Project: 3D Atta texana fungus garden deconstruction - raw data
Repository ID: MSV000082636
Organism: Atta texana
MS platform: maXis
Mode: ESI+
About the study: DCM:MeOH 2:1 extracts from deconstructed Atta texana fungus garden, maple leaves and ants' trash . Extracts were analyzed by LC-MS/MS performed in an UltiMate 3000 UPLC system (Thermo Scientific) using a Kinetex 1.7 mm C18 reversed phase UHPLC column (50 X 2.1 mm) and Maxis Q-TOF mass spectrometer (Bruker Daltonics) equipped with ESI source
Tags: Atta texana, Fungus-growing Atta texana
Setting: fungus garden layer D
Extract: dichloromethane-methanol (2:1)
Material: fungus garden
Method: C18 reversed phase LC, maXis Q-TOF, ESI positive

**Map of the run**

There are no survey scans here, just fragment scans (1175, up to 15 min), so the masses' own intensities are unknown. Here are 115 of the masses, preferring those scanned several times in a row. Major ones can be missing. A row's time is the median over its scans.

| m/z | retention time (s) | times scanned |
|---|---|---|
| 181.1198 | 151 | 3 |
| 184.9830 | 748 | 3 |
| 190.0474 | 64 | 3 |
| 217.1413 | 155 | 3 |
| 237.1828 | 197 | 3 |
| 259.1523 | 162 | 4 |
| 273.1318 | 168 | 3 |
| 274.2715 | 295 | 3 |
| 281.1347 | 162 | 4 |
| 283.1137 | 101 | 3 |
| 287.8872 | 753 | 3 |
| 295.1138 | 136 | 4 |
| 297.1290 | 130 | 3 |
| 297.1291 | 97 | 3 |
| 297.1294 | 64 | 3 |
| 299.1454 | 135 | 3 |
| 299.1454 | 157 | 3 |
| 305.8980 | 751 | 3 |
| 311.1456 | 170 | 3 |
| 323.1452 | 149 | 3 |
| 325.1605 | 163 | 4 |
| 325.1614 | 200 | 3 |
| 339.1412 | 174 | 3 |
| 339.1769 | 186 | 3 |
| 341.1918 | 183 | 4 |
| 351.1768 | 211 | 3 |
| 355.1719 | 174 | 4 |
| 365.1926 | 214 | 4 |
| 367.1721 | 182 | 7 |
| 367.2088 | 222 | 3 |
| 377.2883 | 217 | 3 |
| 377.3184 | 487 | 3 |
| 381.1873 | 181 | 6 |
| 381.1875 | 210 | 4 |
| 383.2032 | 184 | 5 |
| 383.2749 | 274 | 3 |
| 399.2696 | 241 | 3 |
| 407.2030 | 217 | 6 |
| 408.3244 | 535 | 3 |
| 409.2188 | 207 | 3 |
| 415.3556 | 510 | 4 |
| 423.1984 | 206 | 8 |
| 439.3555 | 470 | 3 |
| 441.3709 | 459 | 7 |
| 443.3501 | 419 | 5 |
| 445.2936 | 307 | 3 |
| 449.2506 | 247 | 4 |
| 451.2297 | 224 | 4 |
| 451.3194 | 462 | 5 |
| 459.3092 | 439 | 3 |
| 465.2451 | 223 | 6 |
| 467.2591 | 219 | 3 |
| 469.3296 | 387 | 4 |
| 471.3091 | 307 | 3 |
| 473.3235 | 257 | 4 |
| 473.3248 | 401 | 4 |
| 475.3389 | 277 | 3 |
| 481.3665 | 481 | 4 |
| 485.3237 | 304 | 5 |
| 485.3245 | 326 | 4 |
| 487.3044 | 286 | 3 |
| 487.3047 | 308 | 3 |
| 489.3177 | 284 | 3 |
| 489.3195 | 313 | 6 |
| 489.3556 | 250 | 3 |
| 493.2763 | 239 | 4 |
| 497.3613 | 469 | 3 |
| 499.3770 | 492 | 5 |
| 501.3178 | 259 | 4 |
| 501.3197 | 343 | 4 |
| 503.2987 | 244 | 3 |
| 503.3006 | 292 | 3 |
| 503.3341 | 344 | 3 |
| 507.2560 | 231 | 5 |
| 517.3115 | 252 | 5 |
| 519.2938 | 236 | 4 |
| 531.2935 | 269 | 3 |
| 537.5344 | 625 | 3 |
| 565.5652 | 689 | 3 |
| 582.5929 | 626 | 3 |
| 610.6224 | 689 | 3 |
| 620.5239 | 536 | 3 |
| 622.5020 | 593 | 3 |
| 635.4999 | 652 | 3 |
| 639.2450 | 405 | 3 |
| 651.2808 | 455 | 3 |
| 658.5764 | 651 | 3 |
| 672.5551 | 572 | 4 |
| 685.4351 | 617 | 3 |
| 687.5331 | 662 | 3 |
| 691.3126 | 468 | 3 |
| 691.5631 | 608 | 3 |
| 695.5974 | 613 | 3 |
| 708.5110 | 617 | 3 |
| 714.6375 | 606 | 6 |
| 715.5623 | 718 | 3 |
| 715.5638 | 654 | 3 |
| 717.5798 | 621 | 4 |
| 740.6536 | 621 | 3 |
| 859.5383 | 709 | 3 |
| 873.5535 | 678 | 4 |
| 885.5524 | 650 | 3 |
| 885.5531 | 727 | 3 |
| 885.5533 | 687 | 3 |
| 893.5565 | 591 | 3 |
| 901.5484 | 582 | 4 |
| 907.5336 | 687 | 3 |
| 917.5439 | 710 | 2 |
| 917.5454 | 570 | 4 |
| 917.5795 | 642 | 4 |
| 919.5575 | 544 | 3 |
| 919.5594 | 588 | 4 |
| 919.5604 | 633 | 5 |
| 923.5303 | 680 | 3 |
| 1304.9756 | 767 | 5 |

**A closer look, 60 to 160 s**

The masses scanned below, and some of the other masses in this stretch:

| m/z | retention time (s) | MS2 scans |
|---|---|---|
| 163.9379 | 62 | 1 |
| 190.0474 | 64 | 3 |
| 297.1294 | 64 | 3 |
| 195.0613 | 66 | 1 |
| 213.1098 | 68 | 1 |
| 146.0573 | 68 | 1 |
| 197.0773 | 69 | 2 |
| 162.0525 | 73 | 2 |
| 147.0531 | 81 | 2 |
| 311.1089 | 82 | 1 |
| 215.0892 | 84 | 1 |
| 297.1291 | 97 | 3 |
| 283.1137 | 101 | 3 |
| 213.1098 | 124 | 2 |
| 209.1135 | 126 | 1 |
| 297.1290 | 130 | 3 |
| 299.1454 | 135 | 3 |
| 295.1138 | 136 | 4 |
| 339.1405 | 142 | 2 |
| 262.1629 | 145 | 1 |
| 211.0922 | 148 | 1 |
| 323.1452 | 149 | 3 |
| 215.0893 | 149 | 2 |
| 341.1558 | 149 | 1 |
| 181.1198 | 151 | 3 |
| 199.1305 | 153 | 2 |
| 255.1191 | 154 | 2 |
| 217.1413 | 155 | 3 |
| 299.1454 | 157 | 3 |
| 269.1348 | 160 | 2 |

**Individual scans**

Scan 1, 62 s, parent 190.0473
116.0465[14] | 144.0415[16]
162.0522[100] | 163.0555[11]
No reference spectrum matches. Ranked ion formulas (unconfirmed): C8H9NNaO3+ 0.17. Losses from the precursor: CO to 162.0522, CH2O2 to 144.0415, C2H2O3 to 116.0465.

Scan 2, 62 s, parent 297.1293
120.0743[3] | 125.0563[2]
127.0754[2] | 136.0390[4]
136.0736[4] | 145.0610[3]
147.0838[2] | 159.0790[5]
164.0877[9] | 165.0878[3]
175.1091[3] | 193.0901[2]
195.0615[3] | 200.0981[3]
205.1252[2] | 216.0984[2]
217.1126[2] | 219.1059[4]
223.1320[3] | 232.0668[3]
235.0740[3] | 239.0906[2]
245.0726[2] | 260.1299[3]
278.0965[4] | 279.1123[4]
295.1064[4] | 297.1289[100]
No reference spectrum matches. No confident formula. Losses from the precursor: C5H8O4 to 165.0878. Small ions: 145.0610 C5H9N2O3+, 127.0754 C7H11O2+.

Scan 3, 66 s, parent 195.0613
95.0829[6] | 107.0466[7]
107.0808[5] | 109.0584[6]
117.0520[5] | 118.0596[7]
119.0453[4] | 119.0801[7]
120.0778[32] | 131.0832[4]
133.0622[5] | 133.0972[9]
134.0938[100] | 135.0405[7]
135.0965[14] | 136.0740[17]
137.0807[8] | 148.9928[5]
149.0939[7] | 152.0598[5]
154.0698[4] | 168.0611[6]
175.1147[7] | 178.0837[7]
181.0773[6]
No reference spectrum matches. No confident formula. Small ions: 107.0808 C3H11N2O2+.

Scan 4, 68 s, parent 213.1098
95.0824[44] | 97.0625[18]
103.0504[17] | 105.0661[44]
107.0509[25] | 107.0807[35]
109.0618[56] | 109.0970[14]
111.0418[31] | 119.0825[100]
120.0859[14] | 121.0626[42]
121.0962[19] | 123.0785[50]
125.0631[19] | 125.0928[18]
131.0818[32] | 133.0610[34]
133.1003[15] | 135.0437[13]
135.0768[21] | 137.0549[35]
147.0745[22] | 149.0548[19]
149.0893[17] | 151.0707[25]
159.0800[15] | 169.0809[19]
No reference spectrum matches. No confident formula. Small ions: 107.0807 C3H11N2O2+, 105.0661 C3H9N2O2+.

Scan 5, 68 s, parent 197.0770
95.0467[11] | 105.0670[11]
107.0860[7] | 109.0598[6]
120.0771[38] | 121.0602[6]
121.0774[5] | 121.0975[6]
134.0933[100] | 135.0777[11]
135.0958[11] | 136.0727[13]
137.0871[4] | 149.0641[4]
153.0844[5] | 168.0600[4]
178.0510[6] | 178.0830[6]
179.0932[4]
Best ion formula, uncertain: C8H14NaO4+. This scan alone may not settle the call.
Ranked candidates for C8H14O4 [M+Na]+: Dimethyl adipate, COC(=O)CCCCC(=O)OC: 0.34; not listed: 0.66
Peak formulas, by exact mass: 135.0777 C7H12NaO+ (CH2O3 lost); 95.0467 C4H8NaO+

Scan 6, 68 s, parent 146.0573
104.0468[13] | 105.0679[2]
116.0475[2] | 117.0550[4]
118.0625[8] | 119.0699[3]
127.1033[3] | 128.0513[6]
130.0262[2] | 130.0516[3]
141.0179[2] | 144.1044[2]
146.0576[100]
Best ion formula, uncertain: C7H9NNaO+.
Peak formulas, by exact mass: 146.0576 C7H9NNaO+ precursor; 130.0262 C6H5NNaO+ (CH4 lost); 118.0625 C6H9NNa+ (CO lost); 116.0475 C6H7NNa+ (CH2O lost); 104.0468 C5H7NNa+ (C2H2O lost)

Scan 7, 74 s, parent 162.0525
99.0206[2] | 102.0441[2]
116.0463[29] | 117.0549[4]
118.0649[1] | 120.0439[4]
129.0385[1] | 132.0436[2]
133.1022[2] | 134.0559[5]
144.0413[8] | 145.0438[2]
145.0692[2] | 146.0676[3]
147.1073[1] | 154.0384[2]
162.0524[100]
Likely formula C7H9NO2 ([M+Na]+, ion C7H9NNaO2+). This scan alone may not settle the call.
Ranked candidates for C7H9NO2 [M+Na]+: anilinomethanediol, OC(O)Nc1ccccc1: 0.08; 2-pyridin-2-ylethane-1,1-diol, OC(O)Cc1ccccn1: 0.03; not listed: 0.89
Peak formulas, by exact mass: 162.0524 C7H9NNaO2+ precursor; 144.0413 C7H7NNaO+ (H2O lost); 120.0439 C7H6NO+; 116.0463 C6H7NNa+ (CH2O2 lost)

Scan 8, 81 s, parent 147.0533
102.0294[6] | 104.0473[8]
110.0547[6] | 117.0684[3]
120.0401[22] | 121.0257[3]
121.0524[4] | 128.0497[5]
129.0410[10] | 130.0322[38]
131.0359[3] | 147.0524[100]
Best ion formula, uncertain: C6H8N2NaO+. This scan alone may not settle the call.

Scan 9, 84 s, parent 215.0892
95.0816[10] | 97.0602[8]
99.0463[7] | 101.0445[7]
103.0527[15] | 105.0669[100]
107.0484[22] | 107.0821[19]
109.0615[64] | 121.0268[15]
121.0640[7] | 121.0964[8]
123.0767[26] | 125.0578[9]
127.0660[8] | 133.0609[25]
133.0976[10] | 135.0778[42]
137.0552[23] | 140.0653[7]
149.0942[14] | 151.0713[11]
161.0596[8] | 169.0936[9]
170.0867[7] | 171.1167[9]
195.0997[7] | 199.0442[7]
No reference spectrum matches. No confident formula.

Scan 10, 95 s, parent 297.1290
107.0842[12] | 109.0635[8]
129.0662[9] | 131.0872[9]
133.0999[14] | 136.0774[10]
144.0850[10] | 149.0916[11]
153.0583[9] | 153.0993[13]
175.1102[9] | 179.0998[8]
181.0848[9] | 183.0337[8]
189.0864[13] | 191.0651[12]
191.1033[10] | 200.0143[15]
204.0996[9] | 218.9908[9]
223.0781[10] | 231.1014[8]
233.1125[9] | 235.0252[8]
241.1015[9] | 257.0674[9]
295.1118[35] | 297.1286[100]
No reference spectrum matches. No confident formula. Losses from the precursor: CH2O2 + H2O to 233.1125. Small ions: 149.0916 C5H13N2O3+.

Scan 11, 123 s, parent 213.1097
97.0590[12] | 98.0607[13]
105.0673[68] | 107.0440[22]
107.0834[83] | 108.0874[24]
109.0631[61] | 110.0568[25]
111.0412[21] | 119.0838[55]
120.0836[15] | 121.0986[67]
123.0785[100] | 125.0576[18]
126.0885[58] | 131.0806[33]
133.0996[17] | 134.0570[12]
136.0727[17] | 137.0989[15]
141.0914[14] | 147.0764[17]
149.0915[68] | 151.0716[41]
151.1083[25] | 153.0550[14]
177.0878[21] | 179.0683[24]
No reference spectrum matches. No confident formula. Losses from the precursor: 2 H2O to 177.0878. Small ions: 153.0550 C8H9O3+, 149.0915 C5H13N2O3+, 147.0764 C5H11N2O3+, 141.0914 C8H13O2+.

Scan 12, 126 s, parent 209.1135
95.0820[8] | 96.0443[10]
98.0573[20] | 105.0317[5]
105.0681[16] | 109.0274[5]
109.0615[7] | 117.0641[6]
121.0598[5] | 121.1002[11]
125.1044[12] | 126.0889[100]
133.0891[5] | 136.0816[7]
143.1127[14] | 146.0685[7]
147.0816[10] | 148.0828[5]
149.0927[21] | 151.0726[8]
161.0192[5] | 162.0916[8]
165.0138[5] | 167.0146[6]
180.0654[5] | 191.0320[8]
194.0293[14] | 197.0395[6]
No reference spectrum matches. No confident formula. Losses from the precursor: C2H4O2 to 149.0927.

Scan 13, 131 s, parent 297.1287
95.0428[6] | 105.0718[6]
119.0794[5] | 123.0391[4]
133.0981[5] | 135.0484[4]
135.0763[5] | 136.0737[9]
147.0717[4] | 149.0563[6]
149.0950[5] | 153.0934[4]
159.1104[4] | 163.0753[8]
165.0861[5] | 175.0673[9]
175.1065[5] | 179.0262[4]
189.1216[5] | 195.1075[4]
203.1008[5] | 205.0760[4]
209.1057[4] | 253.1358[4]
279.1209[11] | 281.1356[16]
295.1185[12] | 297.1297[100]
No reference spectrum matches. No confident formula. Losses from the precursor: C5H8O4 to 165.0861, C6H10O5 to 135.0763.

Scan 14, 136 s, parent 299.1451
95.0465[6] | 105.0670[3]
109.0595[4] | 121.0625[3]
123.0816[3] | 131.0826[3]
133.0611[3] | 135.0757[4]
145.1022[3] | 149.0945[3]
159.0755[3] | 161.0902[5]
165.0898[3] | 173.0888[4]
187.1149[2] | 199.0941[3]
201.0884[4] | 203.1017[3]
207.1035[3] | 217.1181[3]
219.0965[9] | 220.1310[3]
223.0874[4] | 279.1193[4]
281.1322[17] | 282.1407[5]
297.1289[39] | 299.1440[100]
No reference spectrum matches. No confident formula.

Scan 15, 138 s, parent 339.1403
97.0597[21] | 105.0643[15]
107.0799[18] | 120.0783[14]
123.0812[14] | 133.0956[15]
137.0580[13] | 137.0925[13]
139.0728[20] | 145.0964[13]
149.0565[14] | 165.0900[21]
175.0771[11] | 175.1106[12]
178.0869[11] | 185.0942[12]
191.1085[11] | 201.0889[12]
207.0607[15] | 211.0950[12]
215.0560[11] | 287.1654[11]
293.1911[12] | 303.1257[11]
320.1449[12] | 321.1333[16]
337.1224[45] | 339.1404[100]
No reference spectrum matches. No confident formula. Small ions: 123.0812 C8H11O+.

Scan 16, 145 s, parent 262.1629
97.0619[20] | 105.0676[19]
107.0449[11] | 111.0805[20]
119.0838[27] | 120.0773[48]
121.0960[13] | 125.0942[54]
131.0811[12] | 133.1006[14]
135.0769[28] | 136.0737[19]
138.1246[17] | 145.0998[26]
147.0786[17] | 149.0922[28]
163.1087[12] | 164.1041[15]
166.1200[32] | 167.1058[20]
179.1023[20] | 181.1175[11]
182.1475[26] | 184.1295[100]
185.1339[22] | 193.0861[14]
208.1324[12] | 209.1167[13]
Best ion formula, uncertain: C12H24NO5+. This scan alone may not settle the call. Some main peaks are unassigned, so the spectrum may be mixed.

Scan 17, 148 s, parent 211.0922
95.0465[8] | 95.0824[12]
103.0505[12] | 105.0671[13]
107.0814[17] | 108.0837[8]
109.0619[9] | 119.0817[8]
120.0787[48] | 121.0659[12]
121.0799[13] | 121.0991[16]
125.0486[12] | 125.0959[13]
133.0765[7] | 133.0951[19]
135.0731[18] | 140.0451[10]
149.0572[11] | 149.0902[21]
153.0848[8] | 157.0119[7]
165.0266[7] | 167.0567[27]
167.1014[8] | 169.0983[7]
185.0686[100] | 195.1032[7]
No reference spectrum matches. No confident formula. Small ions: 140.0451 C5H6N3O2+, 119.0817 C4H11N2O2+, 107.0814 C3H11N2O2+.

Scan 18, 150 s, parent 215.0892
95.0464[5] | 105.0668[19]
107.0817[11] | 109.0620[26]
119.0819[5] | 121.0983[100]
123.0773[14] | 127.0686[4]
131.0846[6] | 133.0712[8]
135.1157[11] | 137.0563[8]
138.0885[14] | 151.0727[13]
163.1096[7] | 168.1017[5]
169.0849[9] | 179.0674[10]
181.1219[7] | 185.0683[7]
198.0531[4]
Best ion formula, uncertain: C8H16NaO5+. Another ion of the same compound would help confirm this.
Peak formulas, by exact mass: 151.0727 C7H12NaO2+ (CH2O2 + H2O lost); 137.0563 C6H10NaO2+ (C2H6O3 lost); 123.0773 C6H12NaO+ (C2H4O4 lost); 109.0620 C5H10NaO+; 95.0464 C4H8NaO+

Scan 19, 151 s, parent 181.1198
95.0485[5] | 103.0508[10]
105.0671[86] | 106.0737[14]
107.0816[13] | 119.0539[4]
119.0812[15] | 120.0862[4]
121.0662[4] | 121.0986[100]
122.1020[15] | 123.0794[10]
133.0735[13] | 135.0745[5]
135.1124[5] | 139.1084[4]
[M+Na]+ of C9H18O2; best candidate, uncertain: Methyl n-octanoate, CCCCCCCC(=O)OC. This scan alone may not settle the call.
Ranked candidates for C9H18O2 [M+Na]+: Methyl n-octanoate, CCCCCCCC(=O)OC: 0.54; Isobutyl valerate, CCCCC(=O)OCC(C)C: 0.05; not listed: 0.41
Peak formulas, by exact mass: 139.1084 C7H16NaO+ (C2H2O lost)

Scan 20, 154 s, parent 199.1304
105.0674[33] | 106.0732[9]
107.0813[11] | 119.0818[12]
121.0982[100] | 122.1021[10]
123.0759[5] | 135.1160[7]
Likely formula C9H20O3 ([M+Na]+, ion C9H20NaO3+). This scan alone may not settle the call.

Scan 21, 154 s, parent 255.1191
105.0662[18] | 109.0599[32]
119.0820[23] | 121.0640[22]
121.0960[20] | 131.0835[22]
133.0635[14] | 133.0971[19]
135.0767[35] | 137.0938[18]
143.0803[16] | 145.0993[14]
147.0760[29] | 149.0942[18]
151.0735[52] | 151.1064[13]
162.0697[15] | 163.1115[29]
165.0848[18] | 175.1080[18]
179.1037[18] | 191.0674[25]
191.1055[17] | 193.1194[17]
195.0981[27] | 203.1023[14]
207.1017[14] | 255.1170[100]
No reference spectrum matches. No confident formula. Losses from the precursor: C2H4O2 to 195.0981. Small ions: 147.0760 C5H11N2O3+.

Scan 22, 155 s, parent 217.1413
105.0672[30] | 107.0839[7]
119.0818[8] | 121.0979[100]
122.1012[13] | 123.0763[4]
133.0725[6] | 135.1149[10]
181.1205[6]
Best ion formula, uncertain: C9H22NaO4+. Another ion of the same compound would help confirm this.

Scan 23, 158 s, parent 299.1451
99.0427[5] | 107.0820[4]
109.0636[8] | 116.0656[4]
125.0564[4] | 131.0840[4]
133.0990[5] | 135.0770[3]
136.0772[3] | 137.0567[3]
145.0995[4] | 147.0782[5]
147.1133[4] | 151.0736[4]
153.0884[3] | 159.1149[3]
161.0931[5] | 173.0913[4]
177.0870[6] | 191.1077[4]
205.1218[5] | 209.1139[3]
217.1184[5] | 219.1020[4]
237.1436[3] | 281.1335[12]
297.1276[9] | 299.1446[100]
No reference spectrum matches. No confident formula. Losses from the precursor: H2O to 281.1335, C6H10O4 to 153.0884.

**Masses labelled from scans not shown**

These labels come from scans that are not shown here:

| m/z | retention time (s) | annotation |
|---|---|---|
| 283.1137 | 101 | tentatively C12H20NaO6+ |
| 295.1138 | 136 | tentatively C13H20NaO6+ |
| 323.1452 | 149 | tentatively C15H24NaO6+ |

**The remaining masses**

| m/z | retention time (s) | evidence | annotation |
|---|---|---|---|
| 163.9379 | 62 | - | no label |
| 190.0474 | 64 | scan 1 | no label |
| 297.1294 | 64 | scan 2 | no label |
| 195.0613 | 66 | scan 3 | no label |
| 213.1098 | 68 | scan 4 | no label |
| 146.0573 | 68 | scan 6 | tentatively C7H9NNaO+ |
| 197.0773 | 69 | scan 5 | tentatively C8H14NaO4+ |
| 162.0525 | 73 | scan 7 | probably C7H9NO2 [M+Na]+ |
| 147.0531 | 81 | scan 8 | tentatively C6H8N2NaO+ |
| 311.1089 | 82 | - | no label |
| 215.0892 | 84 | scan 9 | no label |
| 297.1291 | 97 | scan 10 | no label |
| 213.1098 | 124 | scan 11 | no label |
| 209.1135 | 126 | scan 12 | no label |
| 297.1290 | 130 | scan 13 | no label |
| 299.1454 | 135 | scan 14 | no label |
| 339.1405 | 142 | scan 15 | no label |
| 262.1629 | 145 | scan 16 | tentatively C12H24NO5+ (the spectrum may be mixed) |
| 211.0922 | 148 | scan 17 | no label |
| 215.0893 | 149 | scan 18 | tentatively C8H16NaO5+ |
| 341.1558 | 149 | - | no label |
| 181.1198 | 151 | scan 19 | tentatively Methyl n-octanoate, C9H18O2 [M+Na]+ |
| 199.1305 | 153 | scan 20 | probably C9H20O3 [M+Na]+ |
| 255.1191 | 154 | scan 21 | no label |
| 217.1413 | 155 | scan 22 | tentatively C9H22NaO4+ |
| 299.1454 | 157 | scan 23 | no label |
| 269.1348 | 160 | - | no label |